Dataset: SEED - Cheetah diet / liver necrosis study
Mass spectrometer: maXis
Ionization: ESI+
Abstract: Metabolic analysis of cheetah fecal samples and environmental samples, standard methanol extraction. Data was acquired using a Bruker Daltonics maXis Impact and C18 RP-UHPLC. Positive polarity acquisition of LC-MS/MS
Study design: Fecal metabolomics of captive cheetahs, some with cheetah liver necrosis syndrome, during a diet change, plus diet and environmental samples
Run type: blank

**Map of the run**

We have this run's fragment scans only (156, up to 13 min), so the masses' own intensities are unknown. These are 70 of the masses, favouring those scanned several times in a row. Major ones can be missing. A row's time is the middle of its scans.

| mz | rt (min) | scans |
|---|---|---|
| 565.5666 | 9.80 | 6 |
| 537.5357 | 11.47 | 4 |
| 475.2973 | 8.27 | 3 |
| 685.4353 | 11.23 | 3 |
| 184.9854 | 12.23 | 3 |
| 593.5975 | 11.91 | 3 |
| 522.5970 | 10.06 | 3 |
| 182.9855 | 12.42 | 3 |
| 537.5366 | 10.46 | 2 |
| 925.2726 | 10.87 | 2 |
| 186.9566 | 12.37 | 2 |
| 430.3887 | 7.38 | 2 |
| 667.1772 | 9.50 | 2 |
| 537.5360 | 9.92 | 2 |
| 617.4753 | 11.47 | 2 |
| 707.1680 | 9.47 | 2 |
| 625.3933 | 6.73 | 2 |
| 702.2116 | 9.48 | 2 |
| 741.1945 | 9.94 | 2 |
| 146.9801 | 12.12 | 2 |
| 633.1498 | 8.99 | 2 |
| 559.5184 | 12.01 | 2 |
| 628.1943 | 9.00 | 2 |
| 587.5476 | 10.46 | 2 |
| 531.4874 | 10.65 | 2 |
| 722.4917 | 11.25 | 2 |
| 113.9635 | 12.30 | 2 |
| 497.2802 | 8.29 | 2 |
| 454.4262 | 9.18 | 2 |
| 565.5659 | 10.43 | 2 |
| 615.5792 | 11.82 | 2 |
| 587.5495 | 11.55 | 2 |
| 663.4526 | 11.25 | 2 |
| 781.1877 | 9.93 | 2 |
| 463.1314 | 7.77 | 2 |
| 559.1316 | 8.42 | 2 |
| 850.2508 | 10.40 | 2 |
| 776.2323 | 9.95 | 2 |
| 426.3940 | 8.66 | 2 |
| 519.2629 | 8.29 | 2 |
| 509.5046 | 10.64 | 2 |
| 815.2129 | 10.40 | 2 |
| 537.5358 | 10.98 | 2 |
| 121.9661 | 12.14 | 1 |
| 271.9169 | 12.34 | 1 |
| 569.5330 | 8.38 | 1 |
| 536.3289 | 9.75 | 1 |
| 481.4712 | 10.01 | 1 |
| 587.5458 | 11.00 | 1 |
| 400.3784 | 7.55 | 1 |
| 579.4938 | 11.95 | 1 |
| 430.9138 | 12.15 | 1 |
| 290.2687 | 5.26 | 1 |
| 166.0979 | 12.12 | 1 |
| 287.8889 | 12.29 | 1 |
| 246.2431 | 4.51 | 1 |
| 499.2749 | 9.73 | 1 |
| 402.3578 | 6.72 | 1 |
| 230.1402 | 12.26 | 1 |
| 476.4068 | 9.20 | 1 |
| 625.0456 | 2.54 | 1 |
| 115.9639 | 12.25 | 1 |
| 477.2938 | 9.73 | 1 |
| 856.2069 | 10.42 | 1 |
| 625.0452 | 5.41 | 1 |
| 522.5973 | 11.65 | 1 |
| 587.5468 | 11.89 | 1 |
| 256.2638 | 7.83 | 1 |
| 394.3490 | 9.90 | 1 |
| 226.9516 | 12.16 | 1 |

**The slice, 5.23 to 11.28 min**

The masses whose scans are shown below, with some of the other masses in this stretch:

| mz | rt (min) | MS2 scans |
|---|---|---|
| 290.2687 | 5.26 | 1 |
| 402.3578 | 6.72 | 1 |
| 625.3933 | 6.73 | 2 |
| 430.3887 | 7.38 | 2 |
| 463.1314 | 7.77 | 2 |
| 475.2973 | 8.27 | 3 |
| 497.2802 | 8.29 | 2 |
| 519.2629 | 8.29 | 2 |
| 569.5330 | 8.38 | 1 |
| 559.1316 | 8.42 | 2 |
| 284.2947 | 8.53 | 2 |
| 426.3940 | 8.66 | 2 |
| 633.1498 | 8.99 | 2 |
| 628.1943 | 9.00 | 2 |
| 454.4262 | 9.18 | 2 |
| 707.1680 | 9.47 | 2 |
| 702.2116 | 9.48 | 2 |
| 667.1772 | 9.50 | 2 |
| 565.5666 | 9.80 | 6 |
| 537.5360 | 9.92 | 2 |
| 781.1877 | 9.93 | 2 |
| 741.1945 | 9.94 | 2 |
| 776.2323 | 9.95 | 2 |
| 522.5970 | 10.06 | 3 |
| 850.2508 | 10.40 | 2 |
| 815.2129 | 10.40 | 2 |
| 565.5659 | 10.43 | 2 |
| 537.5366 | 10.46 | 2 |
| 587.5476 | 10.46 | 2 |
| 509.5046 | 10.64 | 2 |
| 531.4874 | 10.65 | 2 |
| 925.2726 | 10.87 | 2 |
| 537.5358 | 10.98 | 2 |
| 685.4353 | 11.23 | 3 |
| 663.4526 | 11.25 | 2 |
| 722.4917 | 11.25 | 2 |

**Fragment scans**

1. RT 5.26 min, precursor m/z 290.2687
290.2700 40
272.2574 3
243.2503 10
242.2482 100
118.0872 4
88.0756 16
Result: Composition C16H36NO3+; not identified further. Estimated probability 0.99.
Peak formulas, by exact mass: 88.0756 C4H10NO+; 242.2482 C15H32NO+ (CH4O2 lost); 290.2700 precursor

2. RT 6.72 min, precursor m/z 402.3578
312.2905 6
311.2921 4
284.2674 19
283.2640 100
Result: Composition C23H48NO4+; not identified further. Estimated probability 0.97.
Peak formulas, by exact mass: 283.2640 C18H35O2+; 312.2905 C19H38NO2+ (C4H10O2 lost)

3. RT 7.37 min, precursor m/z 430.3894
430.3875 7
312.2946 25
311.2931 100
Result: Ion formula probably C25H52NO4+. Estimated probability 0.80.
Possible structures (probability): 0.23 bis(2-hydroxyethyl)-methyl-(2-octadecanoyloxyethyl)azanium, CCCCCCCCCCCCCCCCCC(=O)OCC[N+](C)(CCO)CCO as [M]+; 0.07 2-(2-prop-2-enoxyethoxy)ethyl octadecanoate, C=CCOCCOCCOC(=O)CCCCCCCCCCCCCCCCC as [M+NH4]+; 0.70 something else
Peak formulas, by exact mass: 311.2931 C20H39O2+; 430.3875 precursor

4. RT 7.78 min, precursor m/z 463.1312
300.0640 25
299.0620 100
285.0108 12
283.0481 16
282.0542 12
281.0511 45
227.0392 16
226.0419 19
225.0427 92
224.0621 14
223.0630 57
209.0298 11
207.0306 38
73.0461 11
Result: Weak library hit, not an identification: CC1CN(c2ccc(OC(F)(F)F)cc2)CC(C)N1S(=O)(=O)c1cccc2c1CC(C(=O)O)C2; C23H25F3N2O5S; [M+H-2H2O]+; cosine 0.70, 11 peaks.

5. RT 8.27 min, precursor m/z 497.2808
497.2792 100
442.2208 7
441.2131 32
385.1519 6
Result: Composition C28H43NaO4P+; not identified further. Another ion of the same compound would help confirm this.

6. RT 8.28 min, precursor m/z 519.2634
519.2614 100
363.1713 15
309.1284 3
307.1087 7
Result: Ion formula probably C32H36N2NaO3+. Another ion of the same compound would help confirm this. Estimated probability 0.76.
Peak formulas, by exact mass: 309.1284 C23H17O+; 519.2614 precursor

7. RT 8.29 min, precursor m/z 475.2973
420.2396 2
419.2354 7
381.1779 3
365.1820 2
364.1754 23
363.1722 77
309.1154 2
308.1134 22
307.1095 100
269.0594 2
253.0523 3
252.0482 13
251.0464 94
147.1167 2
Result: C28H44O4P+; most likely C28H43O4P as [M+H]+. No structure assigned. Estimated probability 0.90.
Peak formulas, by exact mass: 251.0464 C12H12O4P+; 307.1095 C16H20O4P+; 363.1722 C20H28O4P+; 419.2354 C24H36O4P+ (C4H8 lost)

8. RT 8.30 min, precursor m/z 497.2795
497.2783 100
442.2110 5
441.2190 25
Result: Elutes with scan 7, and the two masses fit one molecule, C28H43O4P, as [M+H]+ there and [M+Na]+ here. [M+Na]+ of C28H43O4P; best candidate, uncertain: bis(2,4-ditert-butylphenyl) hydrogen phosphate, CC(C)(C)c1ccc(OP(=O)(O)Oc2ccc(C(C)(C)C)cc2C(C)(C)C)c(C(C)(C)C)c1. Another ion of the same compound would help confirm this. Estimated probability 0.54.
Peak formulas, by exact mass: 441.2190 C24H35NaO4P+ (C4H8 lost); 497.2783 precursor

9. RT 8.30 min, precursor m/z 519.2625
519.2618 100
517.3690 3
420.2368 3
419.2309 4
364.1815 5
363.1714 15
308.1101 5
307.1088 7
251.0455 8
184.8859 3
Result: Elutes with scan 8, and the two masses fit one molecule, C28H43O4P, as [M+Na]+ there and [M+2Na-H]+ here. Going by this scan only: Ion formula probably C24H40N4NaO5S+. Another ion of the same compound would help confirm this. Estimated probability 0.65.

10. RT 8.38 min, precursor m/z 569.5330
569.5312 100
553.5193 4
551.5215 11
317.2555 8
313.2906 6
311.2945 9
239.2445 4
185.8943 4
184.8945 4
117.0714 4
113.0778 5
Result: Ion formula probably C39H69O2+. This scan alone may not settle the call.

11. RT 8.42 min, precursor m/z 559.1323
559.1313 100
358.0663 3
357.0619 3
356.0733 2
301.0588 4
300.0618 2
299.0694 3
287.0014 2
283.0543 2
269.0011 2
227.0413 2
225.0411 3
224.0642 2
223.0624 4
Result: Likely siloxane background ion. This scan alone may not settle the call. Estimated probability 0.93.

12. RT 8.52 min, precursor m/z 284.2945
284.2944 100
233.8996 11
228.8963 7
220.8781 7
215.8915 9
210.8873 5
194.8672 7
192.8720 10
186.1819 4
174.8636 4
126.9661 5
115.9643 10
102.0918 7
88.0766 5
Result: Likely inorganic or metal-containing ion. Estimated probability 0.80.

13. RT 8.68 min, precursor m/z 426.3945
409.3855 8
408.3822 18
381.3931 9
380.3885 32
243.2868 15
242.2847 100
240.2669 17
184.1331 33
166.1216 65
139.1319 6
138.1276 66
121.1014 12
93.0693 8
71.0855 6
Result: C26H52NO3+; most likely C26H51NO3 as [M+H]+. No structure assigned. Estimated probability 0.99.
Possible structures for C26H51NO3 [M+H]+ (probability): 0.18 CCCCCCCCCCCCCCCCNC(=O)CCCCCCCCC(=O)O (in silico); 0.82 something else
Peak formulas, by exact mass: 71.0855 C5H11+; 93.0693 C7H9+; 121.1014 C9H13+; 138.1276 C9H16N+; 184.1331 C10H18NO2+; 242.2847 C16H36N+; 380.3885 C25H50NO+ (CH2O2 lost); 408.3822 C26H50NO2+ (H2O lost)

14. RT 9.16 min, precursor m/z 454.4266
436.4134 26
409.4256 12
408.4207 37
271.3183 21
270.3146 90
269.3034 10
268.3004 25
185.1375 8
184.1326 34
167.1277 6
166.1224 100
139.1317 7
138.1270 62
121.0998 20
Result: [M+H]+ of C28H55NO3; a weak lead is 10-(octadecylamino)-10-oxodecanoic acid, CCCCCCCCCCCCCCCCCCNC(=O)CCCCCCCCC(=O)O or something close to it. Estimated probability 0.69. Class: Fatty Acyls.
Peak formulas, by exact mass: 138.1270 C9H16N+; 166.1224 C10H16NO+; 184.1326 C10H18NO2+; 268.3004 C18H38N+; 270.3146 C18H40N+; 408.4207 C27H54NO+ (CH2O2 lost); 436.4134 C28H54NO2+ (H2O lost)

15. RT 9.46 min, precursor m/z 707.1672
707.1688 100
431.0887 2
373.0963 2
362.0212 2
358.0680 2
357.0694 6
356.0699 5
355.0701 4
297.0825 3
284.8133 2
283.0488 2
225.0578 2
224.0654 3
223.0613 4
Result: Likely siloxane background ion. This scan alone may not settle the call. Estimated probability 0.93.

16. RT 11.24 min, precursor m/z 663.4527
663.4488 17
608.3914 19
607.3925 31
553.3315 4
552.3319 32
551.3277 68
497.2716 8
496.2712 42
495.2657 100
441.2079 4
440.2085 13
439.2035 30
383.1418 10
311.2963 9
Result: Putatively Tris(2,4-di-tert-butylphenyl)phosphate (C42H63O4P, [M+H]+): CC(C)(C)c1ccc(OP(=O)(Oc2ccc(C(C)(C)C)cc2C(C)(C)C)Oc2ccc(C(C)(C)C)cc2C(C)(C)C)c(C(C)(C)C)c1 A positional isomer or stereoisomer could give the same spectrum.
Peak formulas, by exact mass: 383.1418 C22H24O4P+; 439.2035 C26H32O4P+; 495.2657 C30H40O4P+; 551.3277 C34H48O4P+; 607.3925 C38H56O4P+ (C4H8 lost); 663.4488 precursor

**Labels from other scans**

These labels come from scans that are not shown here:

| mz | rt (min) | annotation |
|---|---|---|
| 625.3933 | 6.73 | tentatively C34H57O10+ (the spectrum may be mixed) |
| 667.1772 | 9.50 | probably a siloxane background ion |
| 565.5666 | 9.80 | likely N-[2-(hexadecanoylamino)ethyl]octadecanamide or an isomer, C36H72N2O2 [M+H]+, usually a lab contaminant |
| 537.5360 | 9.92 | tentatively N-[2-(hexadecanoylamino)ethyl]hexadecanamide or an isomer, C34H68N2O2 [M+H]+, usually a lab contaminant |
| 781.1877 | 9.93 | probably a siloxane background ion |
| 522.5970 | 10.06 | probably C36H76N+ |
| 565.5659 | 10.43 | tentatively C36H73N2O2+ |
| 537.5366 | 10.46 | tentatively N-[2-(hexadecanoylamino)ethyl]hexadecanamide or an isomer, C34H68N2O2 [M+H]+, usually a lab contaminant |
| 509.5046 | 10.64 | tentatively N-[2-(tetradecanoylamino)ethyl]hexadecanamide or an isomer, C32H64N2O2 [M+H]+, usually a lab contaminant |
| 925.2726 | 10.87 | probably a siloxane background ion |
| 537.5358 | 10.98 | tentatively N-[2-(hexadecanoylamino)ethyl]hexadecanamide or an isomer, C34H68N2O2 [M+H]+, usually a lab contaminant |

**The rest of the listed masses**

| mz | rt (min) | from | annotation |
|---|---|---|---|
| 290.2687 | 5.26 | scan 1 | C16H36NO3+ |
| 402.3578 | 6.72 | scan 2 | C23H48NO4+ |
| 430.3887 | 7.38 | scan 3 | tentatively C25H52NO4+ |
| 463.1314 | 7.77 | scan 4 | unknown |
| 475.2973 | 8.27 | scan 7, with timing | probably [M+H]+ of the molecule that gives 497.2802 (C28H43O4P), usually a lab contaminant |
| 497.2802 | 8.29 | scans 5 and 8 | tentatively bis(2,4-ditert-butylphenyl) hydrogen phosphate, C28H43O4P [M+Na]+, usually a lab contaminant |
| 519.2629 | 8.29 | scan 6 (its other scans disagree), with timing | tentatively C32H36N2NaO3+, though it may just be [M+2Na-H]+ of the molecule that gives 497.2802 (C28H43O4P), usually a lab contaminant |
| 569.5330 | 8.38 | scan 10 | tentatively C39H69O2+ |
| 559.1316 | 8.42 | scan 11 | probably a siloxane background ion |
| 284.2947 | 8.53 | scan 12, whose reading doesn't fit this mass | unknown |
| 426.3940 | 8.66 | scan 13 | probably C26H51NO3 [M+H]+ |
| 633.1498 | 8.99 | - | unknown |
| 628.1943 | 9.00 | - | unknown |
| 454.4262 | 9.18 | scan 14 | tentatively 10-(octadecylamino)-10-oxodecanoic acid or an isomer, C28H55NO3 [M+H]+, usually a lab contaminant |
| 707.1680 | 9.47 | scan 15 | probably a siloxane background ion |
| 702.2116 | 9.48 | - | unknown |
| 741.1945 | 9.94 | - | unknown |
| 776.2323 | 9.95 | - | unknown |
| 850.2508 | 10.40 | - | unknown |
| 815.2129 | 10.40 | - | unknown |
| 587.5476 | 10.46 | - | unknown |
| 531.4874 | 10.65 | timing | probably [M+Na]+ of the molecule that gives 509.5046 (C32H64N2O2), usually a lab contaminant |
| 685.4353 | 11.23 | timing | probably [M+Na]+ of the molecule that gives 663.4526 (putatively Tris(2,4-di-tert-butylphenyl)phosphate), usually a lab contaminant |
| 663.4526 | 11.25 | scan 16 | putatively Tris(2,4-di-tert-butylphenyl)phosphate, C42H63O4P [M+H]+, usually a lab contaminant |
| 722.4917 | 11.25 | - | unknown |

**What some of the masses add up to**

- At 8.29 min, 2 masses probably come from one molecule, tentatively bis(2,4-ditert-butylphenyl) hydrogen phosphate (C28H43O4P), usually a lab contaminant: 497.2802 [M+Na]+ and 475.2973 [M+H]+.
- At 10.64 min, 2 masses probably come from one molecule, tentatively N-[2-(tetradecanoylamino)ethyl]hexadecanamide or an isomer (C32H64N2O2), usually a lab contaminant: 509.5046 [M+H]+ and 531.4874 [M+Na]+.
- At 11.25 min, 2 masses probably come from one molecule, putatively Tris(2,4-di-tert-butylphenyl)phosphate (C42H63O4P), usually a lab contaminant: 663.4526 [M+H]+ and 685.4353 [M+Na]+.